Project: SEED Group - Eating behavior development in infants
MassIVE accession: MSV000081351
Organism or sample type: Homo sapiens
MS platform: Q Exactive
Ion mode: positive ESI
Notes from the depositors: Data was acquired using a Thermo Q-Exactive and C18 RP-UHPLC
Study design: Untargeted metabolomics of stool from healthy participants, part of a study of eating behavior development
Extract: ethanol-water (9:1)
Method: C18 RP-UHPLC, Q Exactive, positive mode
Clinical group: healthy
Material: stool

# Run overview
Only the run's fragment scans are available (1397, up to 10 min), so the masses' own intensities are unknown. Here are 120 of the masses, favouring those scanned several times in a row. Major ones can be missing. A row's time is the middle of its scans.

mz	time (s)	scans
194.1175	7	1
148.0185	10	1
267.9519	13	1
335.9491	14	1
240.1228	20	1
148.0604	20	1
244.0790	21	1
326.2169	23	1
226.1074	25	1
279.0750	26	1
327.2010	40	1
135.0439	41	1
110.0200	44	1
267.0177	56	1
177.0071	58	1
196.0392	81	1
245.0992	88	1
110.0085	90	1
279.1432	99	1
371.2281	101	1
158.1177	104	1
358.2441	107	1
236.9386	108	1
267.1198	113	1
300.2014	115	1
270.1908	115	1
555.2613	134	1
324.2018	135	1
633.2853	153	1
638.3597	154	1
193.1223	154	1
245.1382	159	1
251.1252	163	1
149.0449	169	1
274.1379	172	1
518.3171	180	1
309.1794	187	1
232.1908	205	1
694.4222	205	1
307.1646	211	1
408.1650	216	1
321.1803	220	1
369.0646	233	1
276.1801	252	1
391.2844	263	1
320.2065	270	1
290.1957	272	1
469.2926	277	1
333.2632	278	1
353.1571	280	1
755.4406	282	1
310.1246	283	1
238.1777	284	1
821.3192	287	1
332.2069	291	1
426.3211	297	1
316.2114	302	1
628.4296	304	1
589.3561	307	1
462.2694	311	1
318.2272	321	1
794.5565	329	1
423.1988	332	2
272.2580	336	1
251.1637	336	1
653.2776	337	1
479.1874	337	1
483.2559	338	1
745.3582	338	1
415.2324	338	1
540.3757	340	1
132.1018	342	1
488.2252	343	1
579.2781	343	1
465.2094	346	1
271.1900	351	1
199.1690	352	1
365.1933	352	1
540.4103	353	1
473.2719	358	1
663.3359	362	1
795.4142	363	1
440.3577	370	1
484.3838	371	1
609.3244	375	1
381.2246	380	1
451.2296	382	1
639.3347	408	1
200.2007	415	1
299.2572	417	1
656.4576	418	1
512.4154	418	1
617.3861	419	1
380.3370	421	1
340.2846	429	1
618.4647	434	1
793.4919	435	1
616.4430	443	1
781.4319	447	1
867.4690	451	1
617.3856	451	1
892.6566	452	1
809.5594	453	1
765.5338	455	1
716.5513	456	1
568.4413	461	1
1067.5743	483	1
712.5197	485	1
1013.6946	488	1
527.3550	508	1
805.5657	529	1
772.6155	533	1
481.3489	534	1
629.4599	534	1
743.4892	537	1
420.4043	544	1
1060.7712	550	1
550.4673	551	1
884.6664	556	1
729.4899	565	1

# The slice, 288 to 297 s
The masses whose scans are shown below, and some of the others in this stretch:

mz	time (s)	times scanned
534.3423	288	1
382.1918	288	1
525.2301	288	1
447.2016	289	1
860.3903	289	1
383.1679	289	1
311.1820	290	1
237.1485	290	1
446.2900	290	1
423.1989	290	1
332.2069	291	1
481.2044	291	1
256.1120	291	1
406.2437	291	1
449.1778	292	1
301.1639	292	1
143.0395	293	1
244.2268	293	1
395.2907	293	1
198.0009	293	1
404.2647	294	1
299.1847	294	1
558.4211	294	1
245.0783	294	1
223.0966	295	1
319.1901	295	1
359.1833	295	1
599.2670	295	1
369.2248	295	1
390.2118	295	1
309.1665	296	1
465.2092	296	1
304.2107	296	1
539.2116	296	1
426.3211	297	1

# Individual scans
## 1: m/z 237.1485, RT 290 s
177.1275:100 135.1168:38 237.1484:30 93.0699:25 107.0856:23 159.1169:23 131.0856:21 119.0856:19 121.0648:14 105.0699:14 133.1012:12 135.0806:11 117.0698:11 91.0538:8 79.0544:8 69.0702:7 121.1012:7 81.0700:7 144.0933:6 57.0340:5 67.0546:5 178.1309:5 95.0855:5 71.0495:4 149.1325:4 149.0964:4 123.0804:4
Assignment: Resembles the [M+H]+ spectrum of Jasmonic acid (CCC=CCC1C(=O)CCC1CC(=O)O, m/z 211.1329); the precursor differs by +C2H2. Ion C14H21O3+, neutral C14H20O3. The link is tentative.
Assigned peaks:
  57.0340 C3H5O+ loss of C11H16O2
  67.0546 C5H7+ loss of C9H14O3
  69.0702 C5H9+ loss of C9H12O3
  71.0495 C4H7O+ loss of C10H14O2
  79.0544 C6H7+ loss of C8H14O3
  81.0700 C6H9+ loss of C8H12O3
  91.0538 C7H7+ loss of C7H14O3
  93.0699 C7H9+ loss of C7H12O3
  95.0855 C7H11+ loss of C7H10O3
  105.0699 C8H9+ loss of C6H12O3
  107.0856 C8H11+ loss of C6H10O3
  117.0698 C9H9+ loss of C5H12O3
  119.0856 C9H11+ loss of C5H10O3
  121.0648 C8H9O+ loss of C6H12O2
  121.1012 C9H13+ loss of C5H8O3
  123.0804 C8H11O+ loss of C6H10O2
  131.0856 C10H11+ loss of C4H10O3
  135.0806 C9H11O+ loss of C5H10O2
  135.1168 C10H15+ loss of C4H6O3
  149.0964 C10H13O+ loss of C4H8O2
  149.1325 C11H17+ loss of C3H4O3
  159.1169 C12H15+ loss of C2H6O3
  177.1275 C12H17O+ loss of C2H4O2
  237.1484 C14H21O3+ precursor

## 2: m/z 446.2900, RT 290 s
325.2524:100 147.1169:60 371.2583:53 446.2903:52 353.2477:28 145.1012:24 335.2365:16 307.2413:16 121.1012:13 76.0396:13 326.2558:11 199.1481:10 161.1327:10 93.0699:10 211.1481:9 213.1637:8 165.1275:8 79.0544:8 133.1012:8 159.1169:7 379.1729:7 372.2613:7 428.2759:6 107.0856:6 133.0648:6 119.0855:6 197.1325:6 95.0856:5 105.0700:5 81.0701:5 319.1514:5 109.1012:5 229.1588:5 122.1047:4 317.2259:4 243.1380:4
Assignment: C26H40NO5+; most likely C26H39NO5 as [M+H]+. No structure assigned.
Assigned peaks:
  76.0396 C2H6NO2+
  79.0544 C6H7+
  81.0701 C6H9+
  93.0699 C7H9+
  95.0856 C7H11+
  105.0700 C8H9+
  107.0856 C8H11+
  109.1012 C8H13+
  119.0855 C9H11+
  121.1012 C9H13+
  133.0648 C9H9O+
  145.1012 C11H13+
  147.1169 C11H15+
  159.1169 C12H15+
  161.1327 C12H17+
  165.1275 C11H17O+
  197.1325 C15H17+
  199.1481 C15H19+
  211.1481 C16H19+
  213.1637 C16H21+
  229.1588 C16H21O+
  243.1380 C16H19O2+
  307.2413 C23H31+ loss of C3H9NO5
  317.2259 C24H29+
  325.2524 C23H33O+ loss of C3H7NO4
  335.2365 C24H31O+
  353.2477 C24H33O2+ loss of C2H7NO3
  371.2583 C24H35O3+ loss of C2H5NO2
  446.2903 C26H40NO5+ precursor

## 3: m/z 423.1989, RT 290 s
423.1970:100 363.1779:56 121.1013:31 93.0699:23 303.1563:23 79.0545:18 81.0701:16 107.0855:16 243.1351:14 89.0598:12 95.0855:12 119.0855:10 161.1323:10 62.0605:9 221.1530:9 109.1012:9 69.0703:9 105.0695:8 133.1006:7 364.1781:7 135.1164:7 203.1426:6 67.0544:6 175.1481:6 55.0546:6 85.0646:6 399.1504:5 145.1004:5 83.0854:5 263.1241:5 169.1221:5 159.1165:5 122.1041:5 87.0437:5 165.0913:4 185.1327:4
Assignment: C20H32NaO8+; most likely C20H32O8 as [M+Na]+. No structure assigned.
Assigned peaks:
  55.0546 C4H7+
  67.0544 C5H7+
  69.0703 C5H9+
  79.0545 C6H7+
  81.0701 C6H9+
  83.0854 C6H11+
  85.0646 C5H9O+
  87.0437 C4H7O2+
  89.0598 C4H9O2+
  93.0699 C7H9+
  95.0855 C7H11+
  105.0695 C8H9+
  107.0855 C8H11+
  109.1012 C8H13+
  119.0855 C9H11+
  121.1013 C9H13+
  135.1164 C10H15+
  145.1004 C11H13+
  159.1165 C12H15+
  161.1323 C12H17+
  165.0913 C10H13O2+
  169.1221 C10H17O2+
  175.1481 C13H19+
  185.1327 C14H17+
  203.1426 C14H19O+
  221.1530 C14H21O2+
  243.1351 C14H20NaO2+ loss of C6H12O6
  263.1241 C13H20NaO4+ loss of C7H12O4
  303.1563 C16H24NaO4+ loss of C4H8O4
  363.1779 C18H28NaO6+ loss of C2H4O2
  423.1970 C20H32NaO8+ precursor

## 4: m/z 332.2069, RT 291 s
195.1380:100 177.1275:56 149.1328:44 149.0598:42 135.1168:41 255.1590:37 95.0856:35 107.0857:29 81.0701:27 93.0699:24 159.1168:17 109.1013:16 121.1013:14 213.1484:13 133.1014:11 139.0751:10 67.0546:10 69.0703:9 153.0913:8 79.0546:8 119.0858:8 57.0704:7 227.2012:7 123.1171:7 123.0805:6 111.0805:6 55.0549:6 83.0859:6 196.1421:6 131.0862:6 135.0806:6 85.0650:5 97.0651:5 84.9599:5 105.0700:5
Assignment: C16H30NO6+; most likely C16H26O6 as [M+NH4]+. No structure assigned.
Assigned peaks:
  55.0549 C4H7+
  57.0704 C4H9+
  67.0546 C5H7+
  69.0703 C5H9+
  79.0546 C6H7+
  81.0701 C6H9+
  83.0859 C6H11+
  85.0650 C5H9O+
  93.0699 C7H9+
  95.0856 C7H11+
  97.0651 C6H9O+
  105.0700 C8H9+
  107.0857 C8H11+
  109.1013 C8H13+
  111.0805 C7H11O+
  119.0858 C9H11+
  121.1013 C9H13+
  123.0805 C8H11O+
  123.1171 C9H15+
  131.0862 C10H11+
  135.0806 C9H11O+
  135.1168 C10H15+ loss of C6H15NO6
  139.0751 C8H11O2+ loss of C8H19NO4
  149.0598 C9H9O2+
  149.1328 C11H17+ loss of C5H13NO6
  153.0913 C9H13O2+ loss of C7H17NO4
  159.1168 C12H15+
  177.1275 C12H17O+
  195.1380 C12H19O2+ loss of C4H11NO4
  213.1484 C12H21O3+ loss of C4H9NO3
  227.2012 C14H27O2+ loss of C2H3NO4
  255.1590 C14H23O4+ loss of C2H7NO2

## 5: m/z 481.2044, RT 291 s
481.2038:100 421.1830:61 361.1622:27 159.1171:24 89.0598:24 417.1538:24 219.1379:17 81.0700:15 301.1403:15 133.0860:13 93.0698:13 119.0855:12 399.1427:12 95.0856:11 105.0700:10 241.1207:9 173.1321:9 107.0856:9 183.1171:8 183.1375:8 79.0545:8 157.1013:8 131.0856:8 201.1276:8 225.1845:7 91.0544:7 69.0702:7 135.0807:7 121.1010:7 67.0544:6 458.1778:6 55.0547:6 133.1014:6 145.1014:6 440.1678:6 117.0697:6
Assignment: C22H34NaO10+; most likely C22H34O10 as [M+Na]+. No structure assigned.
Assigned peaks:
  55.0547 C4H7+
  67.0544 C5H7+
  69.0702 C5H9+
  79.0545 C6H7+
  81.0700 C6H9+
  89.0598 C4H9O2+
  91.0544 C7H7+
  93.0698 C7H9+
  95.0856 C7H11+
  105.0700 C8H9+
  107.0856 C8H11+
  117.0697 C9H9+
  119.0855 C9H11+
  121.1010 C9H13+
  131.0856 C10H11+
  135.0807 C9H11O+
  145.1014 C11H13+
  157.1013 C12H13+
  159.1171 C12H15+
  173.1321 C13H17+
  183.1171 C14H15+
  183.1375 C11H19O2+
  201.1276 C14H17O+
  219.1379 C14H19O2+
  225.1845 C14H25O2+
  241.1207 C14H18NaO2+
  301.1403 C16H22NaO4+ loss of C6H12O6
  361.1622 C18H26NaO6+ loss of C4H8O4
  421.1830 C20H30NaO8+ loss of C2H4O2
  481.2038 C22H34NaO10+ precursor

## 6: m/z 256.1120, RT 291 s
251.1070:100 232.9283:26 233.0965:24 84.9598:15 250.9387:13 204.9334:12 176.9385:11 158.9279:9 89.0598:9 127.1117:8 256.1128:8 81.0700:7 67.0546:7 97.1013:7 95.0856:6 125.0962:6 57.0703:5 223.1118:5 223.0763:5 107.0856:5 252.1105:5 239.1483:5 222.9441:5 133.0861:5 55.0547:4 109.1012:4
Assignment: Low-mass fragments fit 107.0856 C8H11+, 97.1013 C7H13+, 95.0856 C7H11+, 89.0598 C4H9O2+, 81.0700 C6H9+, 67.0546 C5H7+, 57.0703 C4H9+.

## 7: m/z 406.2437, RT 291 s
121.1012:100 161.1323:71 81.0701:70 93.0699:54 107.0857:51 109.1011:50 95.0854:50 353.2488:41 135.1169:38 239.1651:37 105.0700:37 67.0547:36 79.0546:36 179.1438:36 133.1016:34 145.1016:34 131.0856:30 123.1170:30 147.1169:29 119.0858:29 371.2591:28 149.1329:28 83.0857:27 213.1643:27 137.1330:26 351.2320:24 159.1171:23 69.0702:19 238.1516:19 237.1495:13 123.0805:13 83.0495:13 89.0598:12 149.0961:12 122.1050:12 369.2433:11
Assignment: C19H36NO8+; most likely C19H32O8 as [M+NH4]+. No structure assigned.
Assigned peaks:
  67.0547 C5H7+
  69.0702 C5H9+
  79.0546 C6H7+
  81.0701 C6H9+
  83.0495 C5H7O+
  83.0857 C6H11+
  89.0598 C4H9O2+
  93.0699 C7H9+
  95.0854 C7H11+
  105.0700 C8H9+
  107.0857 C8H11+
  109.1011 C8H13+
  119.0858 C9H11+
  121.1012 C9H13+
  123.0805 C8H11O+
  123.1170 C9H15+
  131.0856 C10H11+
  135.1169 C10H15+
  137.1330 C10H17+
  145.1016 C11H13+
  147.1169 C11H15+
  149.0961 C10H13O+
  149.1329 C11H17+
  159.1171 C12H15+
  161.1323 C12H17+
  179.1438 C12H19O+
  213.1643 C16H21+
  239.1651 C14H23O3+ loss of C5H13NO5

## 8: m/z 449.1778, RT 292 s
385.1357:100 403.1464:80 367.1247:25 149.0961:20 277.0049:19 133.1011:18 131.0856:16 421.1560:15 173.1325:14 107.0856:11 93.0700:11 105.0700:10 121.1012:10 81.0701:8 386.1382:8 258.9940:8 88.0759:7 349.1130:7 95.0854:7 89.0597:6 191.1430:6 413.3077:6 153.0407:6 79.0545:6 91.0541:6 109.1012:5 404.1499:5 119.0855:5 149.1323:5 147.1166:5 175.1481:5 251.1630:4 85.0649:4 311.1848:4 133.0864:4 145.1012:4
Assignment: Formula candidates: C18H29N2O11+, score 0.16. Low-mass fragments fit 173.1325 C13H17+, 131.0856 C10H11+, 121.1012 C9H13+, 119.0855 C9H11+, 109.1012 C8H13+, 107.0856 C8H11+, 105.0700 C8H9+, 95.0854 C7H11+, 93.0700 C7H9+, 91.0541 C7H7+, 89.0597 C4H9O2+, 88.0759 C4H10NO+, 81.0701 C6H9+, 79.0545 C6H7+.

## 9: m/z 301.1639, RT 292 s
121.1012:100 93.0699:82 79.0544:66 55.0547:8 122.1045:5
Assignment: C15H25O6+; most likely C15H24O6 as [M+H]+. No structure assigned.
Assigned peaks:
  55.0547 C4H7+
  79.0544 C6H7+
  93.0699 C7H9+
  121.1012 C9H13+ loss of C6H12O6

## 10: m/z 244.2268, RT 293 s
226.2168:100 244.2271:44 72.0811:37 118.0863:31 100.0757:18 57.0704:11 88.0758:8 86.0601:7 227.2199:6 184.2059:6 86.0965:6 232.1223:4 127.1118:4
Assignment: Composition C14H30NO2+; not identified further.
Assigned peaks:
  57.0704 C4H9+ loss of C10H21NO2
  127.1118 C8H15O+ loss of C6H15NO
  184.2059 C12H26N+ loss of C2H4O2
  226.2168 C14H28NO+ loss of H2O
  244.2271 C14H30NO2+ precursor

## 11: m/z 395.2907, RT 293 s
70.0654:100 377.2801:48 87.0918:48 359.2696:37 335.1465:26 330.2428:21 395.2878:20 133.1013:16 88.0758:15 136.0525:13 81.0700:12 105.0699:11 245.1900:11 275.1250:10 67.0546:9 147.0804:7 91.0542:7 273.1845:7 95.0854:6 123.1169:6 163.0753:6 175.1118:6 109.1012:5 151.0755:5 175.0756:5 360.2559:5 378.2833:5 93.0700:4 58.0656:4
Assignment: C22H39N2O4+; most likely C22H38N2O4 as [M+H]+. No structure assigned.
Assigned peaks:
  58.0656 C3H8N+
  67.0546 C5H7+
  70.0654 C4H8N+
  81.0700 C6H9+
  87.0918 C4H11N2+
  88.0758 C4H10NO+
  91.0542 C7H7+
  93.0700 C7H9+
  95.0854 C7H11+
  105.0699 C8H9+
  109.1012 C8H13+
  123.1169 C9H15+
  136.0525 C8H8O2+•
  147.0804 C10H11O+
  151.0755 C9H11O2+
  163.0753 C10H11O2+
  175.0756 C11H11O2+
  175.1118 C12H15O+
  245.1900 C17H25O+ loss of C5H14N2O3
  330.2428 C21H32NO2+
  359.2696 C22H35N2O2+ loss of 2 H2O
  377.2801 C22H37N2O3+ loss of H2O
  395.2878 C22H39N2O4+ precursor

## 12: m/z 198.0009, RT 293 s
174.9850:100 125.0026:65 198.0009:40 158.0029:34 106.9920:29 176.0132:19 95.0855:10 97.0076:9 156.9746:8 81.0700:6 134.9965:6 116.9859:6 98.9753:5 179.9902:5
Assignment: Probably not a sample metabolite as such: calcium adduct ion, CaC5H8N3OS+.

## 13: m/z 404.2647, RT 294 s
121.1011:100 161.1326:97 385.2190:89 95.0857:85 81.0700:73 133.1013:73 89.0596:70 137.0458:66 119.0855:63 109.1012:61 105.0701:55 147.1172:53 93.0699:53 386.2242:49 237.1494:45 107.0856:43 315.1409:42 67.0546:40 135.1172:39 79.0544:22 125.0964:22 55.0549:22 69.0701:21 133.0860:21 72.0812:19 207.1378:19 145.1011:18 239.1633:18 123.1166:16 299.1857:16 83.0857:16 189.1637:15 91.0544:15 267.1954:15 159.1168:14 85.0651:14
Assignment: Best ion formula, uncertain: C20H38NO7+.
Assigned peaks:
  55.0549 C4H7+
  67.0546 C5H7+
  69.0701 C5H9+
  79.0544 C6H7+
  81.0700 C6H9+
  83.0857 C6H11+
  85.0651 C5H9O+
  89.0596 C4H9O2+
  91.0544 C7H7+
  93.0699 C7H9+
  95.0857 C7H11+
  105.0701 C8H9+
  107.0856 C8H11+
  109.1012 C8H13+
  119.0855 C9H11+
  121.1011 C9H13+
  123.1166 C9H15+
  125.0964 C8H13O+
  135.1172 C10H15+
  145.1011 C11H13+
  147.1172 C11H15+
  159.1168 C12H15+
  161.1326 C12H17+
  189.1637 C14H21+
  207.1378 C13H19O2+
  239.1633 C14H23O3+ loss of C6H15NO4
  267.1954 C16H27O3+ loss of C4H11NO4
  299.1857 C16H27O5+ loss of C4H11NO2

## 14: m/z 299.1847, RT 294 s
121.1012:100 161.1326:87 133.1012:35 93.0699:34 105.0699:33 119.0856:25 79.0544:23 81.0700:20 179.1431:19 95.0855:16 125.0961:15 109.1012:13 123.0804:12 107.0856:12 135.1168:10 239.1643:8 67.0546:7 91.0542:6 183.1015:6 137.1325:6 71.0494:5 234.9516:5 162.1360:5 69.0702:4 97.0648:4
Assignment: C16H27O5+; most likely C16H26O5 as [M+H]+. No structure assigned.
Assigned peaks:
  67.0546 C5H7+
  69.0702 C5H9+
  71.0494 C4H7O+
  79.0544 C6H7+
  81.0700 C6H9+
  91.0542 C7H7+
  93.0699 C7H9+
  95.0855 C7H11+
  97.0648 C6H9O+
  105.0699 C8H9+ loss of C8H18O5
  107.0856 C8H11+ loss of C8H16O5
  109.1012 C8H13+ loss of C8H14O5
  119.0856 C9H11+ loss of C7H16O5
  121.1012 C9H13+ loss of C7H14O5
  123.0804 C8H11O+ loss of C8H16O4
  125.0961 C8H13O+ loss of C8H14O4
  135.1168 C10H15+ loss of C6H12O5
  137.1325 C10H17+ loss of C6H10O5
  161.1326 C12H17+ loss of C4H10O5
  179.1431 C12H19O+ loss of C4H8O4
  183.1015 C10H15O3+ loss of C6H12O2
  239.1643 C14H23O3+ loss of C2H4O2

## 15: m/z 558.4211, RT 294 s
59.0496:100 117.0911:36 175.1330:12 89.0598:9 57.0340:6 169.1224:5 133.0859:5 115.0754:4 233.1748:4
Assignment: [M+NH4]+ of C27H56O10, probably PPG (9), CC(O)COC(C)COC(C)COC(C)COC(C)COC(C)COC(C)COC(C)COC(C)CO.
Assigned peaks:
  57.0340 C3H5O+
  59.0496 C3H7O+
  89.0598 C4H9O2+
  115.0754 C6H11O2+
  117.0911 C6H13O2+
  169.1224 C10H17O2+
  175.1330 C9H19O3+
  233.1748 C12H25O4+
Structure candidates for C27H56O10 [M+NH4]+, most likely first:
  PPG (9), CC(O)COC(C)COC(C)COC(C)COC(C)COC(C)COC(C)COC(C)COC(C)CO, p=0.82
  none of these, p=0.18

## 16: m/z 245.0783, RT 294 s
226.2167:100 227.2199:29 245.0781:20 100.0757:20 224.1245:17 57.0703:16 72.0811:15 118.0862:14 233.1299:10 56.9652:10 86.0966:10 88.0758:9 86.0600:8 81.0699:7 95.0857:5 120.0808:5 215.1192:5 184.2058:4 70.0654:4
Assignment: Best ion formula, uncertain: C12H14NaO4+. This scan alone may not settle the call. Some main peaks are unassigned, so the spectrum may be mixed.

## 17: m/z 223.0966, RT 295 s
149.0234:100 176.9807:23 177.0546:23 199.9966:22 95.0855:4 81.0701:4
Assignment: Diethyl phthalate, CCOC(=O)c1ccccc1C(=O)OCC; C12H14O4, [M+H]+. No standard was run.
Assigned peaks:
  81.0701 C6H9+ loss of C6H6O4
  95.0855 C7H11+ loss of C5H4O4
  149.0234 C8H5O3+ loss of C4H10O
  177.0546 C10H9O3+ loss of C2H6O
Structure candidates for C12H14O4 [M+H]+, most likely first:
  Diethyl phthalate, CCOC(=O)c1ccccc1C(=O)OCC, p=0.94
  none of these, p=0.06

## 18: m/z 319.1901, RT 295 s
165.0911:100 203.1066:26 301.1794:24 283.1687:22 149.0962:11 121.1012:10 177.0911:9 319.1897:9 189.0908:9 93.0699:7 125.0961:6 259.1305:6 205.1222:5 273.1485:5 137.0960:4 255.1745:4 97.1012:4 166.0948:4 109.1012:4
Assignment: Composition C19H27O4+; not identified further.
Assigned peaks:
  93.0699 C7H9+
  97.1012 C7H13+
  109.1012 C8H13+
  121.1012 C9H13+ loss of C10H14O4
  125.0961 C8H13O+ loss of C11H14O3
  137.0960 C9H13O+ loss of C10H14O3
  149.0962 C10H13O+ loss of C9H14O3
  165.0911 C10H13O2+ loss of C9H14O2
  177.0911 C11H13O2+ loss of C8H14O2
  189.0908 C12H13O2+ loss of C7H14O2
  203.1066 C13H15O2+ loss of C6H12O2
  205.1222 C13H17O2+ loss of C6H10O2
  255.1745 C18H23O+ loss of CH2O2 + H2O
  273.1485 C17H21O3+ loss of C2H6O
  283.1687 C19H23O2+ loss of 2 H2O
  301.1794 C19H25O3+ loss of H2O
  319.1897 C19H27O4+ precursor

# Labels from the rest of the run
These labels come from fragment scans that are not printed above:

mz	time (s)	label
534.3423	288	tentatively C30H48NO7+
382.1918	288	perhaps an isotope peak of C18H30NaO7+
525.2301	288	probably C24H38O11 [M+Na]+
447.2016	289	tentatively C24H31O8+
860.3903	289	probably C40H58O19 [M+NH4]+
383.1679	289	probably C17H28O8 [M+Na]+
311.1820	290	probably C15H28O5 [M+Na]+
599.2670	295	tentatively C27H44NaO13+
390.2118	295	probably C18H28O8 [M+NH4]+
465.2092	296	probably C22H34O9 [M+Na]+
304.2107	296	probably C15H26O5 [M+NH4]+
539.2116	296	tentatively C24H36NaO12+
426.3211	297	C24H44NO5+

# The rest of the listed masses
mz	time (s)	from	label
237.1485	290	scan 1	probably C14H20O3 [M+H]+
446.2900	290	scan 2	probably C26H39NO5 [M+H]+
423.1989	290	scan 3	probably C20H32O8 [M+Na]+
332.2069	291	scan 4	probably C16H26O6 [M+NH4]+
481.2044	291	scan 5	probably C22H34O10 [M+Na]+
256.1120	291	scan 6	unknown
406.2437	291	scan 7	probably C19H32O8 [M+NH4]+
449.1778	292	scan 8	unknown
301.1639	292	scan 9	probably C15H24O6 [M+H]+
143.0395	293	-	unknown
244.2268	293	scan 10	C14H30NO2+
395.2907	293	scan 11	probably C22H38N2O4 [M+H]+
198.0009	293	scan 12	probably a calcium adduct ion
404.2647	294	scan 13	tentatively C20H38NO7+
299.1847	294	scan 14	probably C16H26O5 [M+H]+
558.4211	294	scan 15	likely PPG (9), C27H56O10 [M+NH4]+, usually a lab contaminant
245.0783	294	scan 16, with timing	probably [M+Na]+ of the molecule that gives 223.0966 (Diethyl phthalate), usually a lab contaminant
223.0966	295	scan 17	Diethyl phthalate, C12H14O4 [M+H]+, usually a lab contaminant
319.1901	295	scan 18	C19H27O4+
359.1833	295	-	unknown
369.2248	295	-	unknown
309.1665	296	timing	probably [M+Na]+ of the molecule that gives 304.2107 (C15H26O5)

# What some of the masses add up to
- At 295 s, 2 masses probably come from one molecule, Diethyl phthalate (C12H14O4), usually a lab contaminant: 223.0966 [M+H]+ and 245.0783 [M+Na]+.
- At 296 s, 2 masses probably come from one molecule, C15H26O5: 304.2107 [M+NH4]+ and 309.1665 [M+Na]+.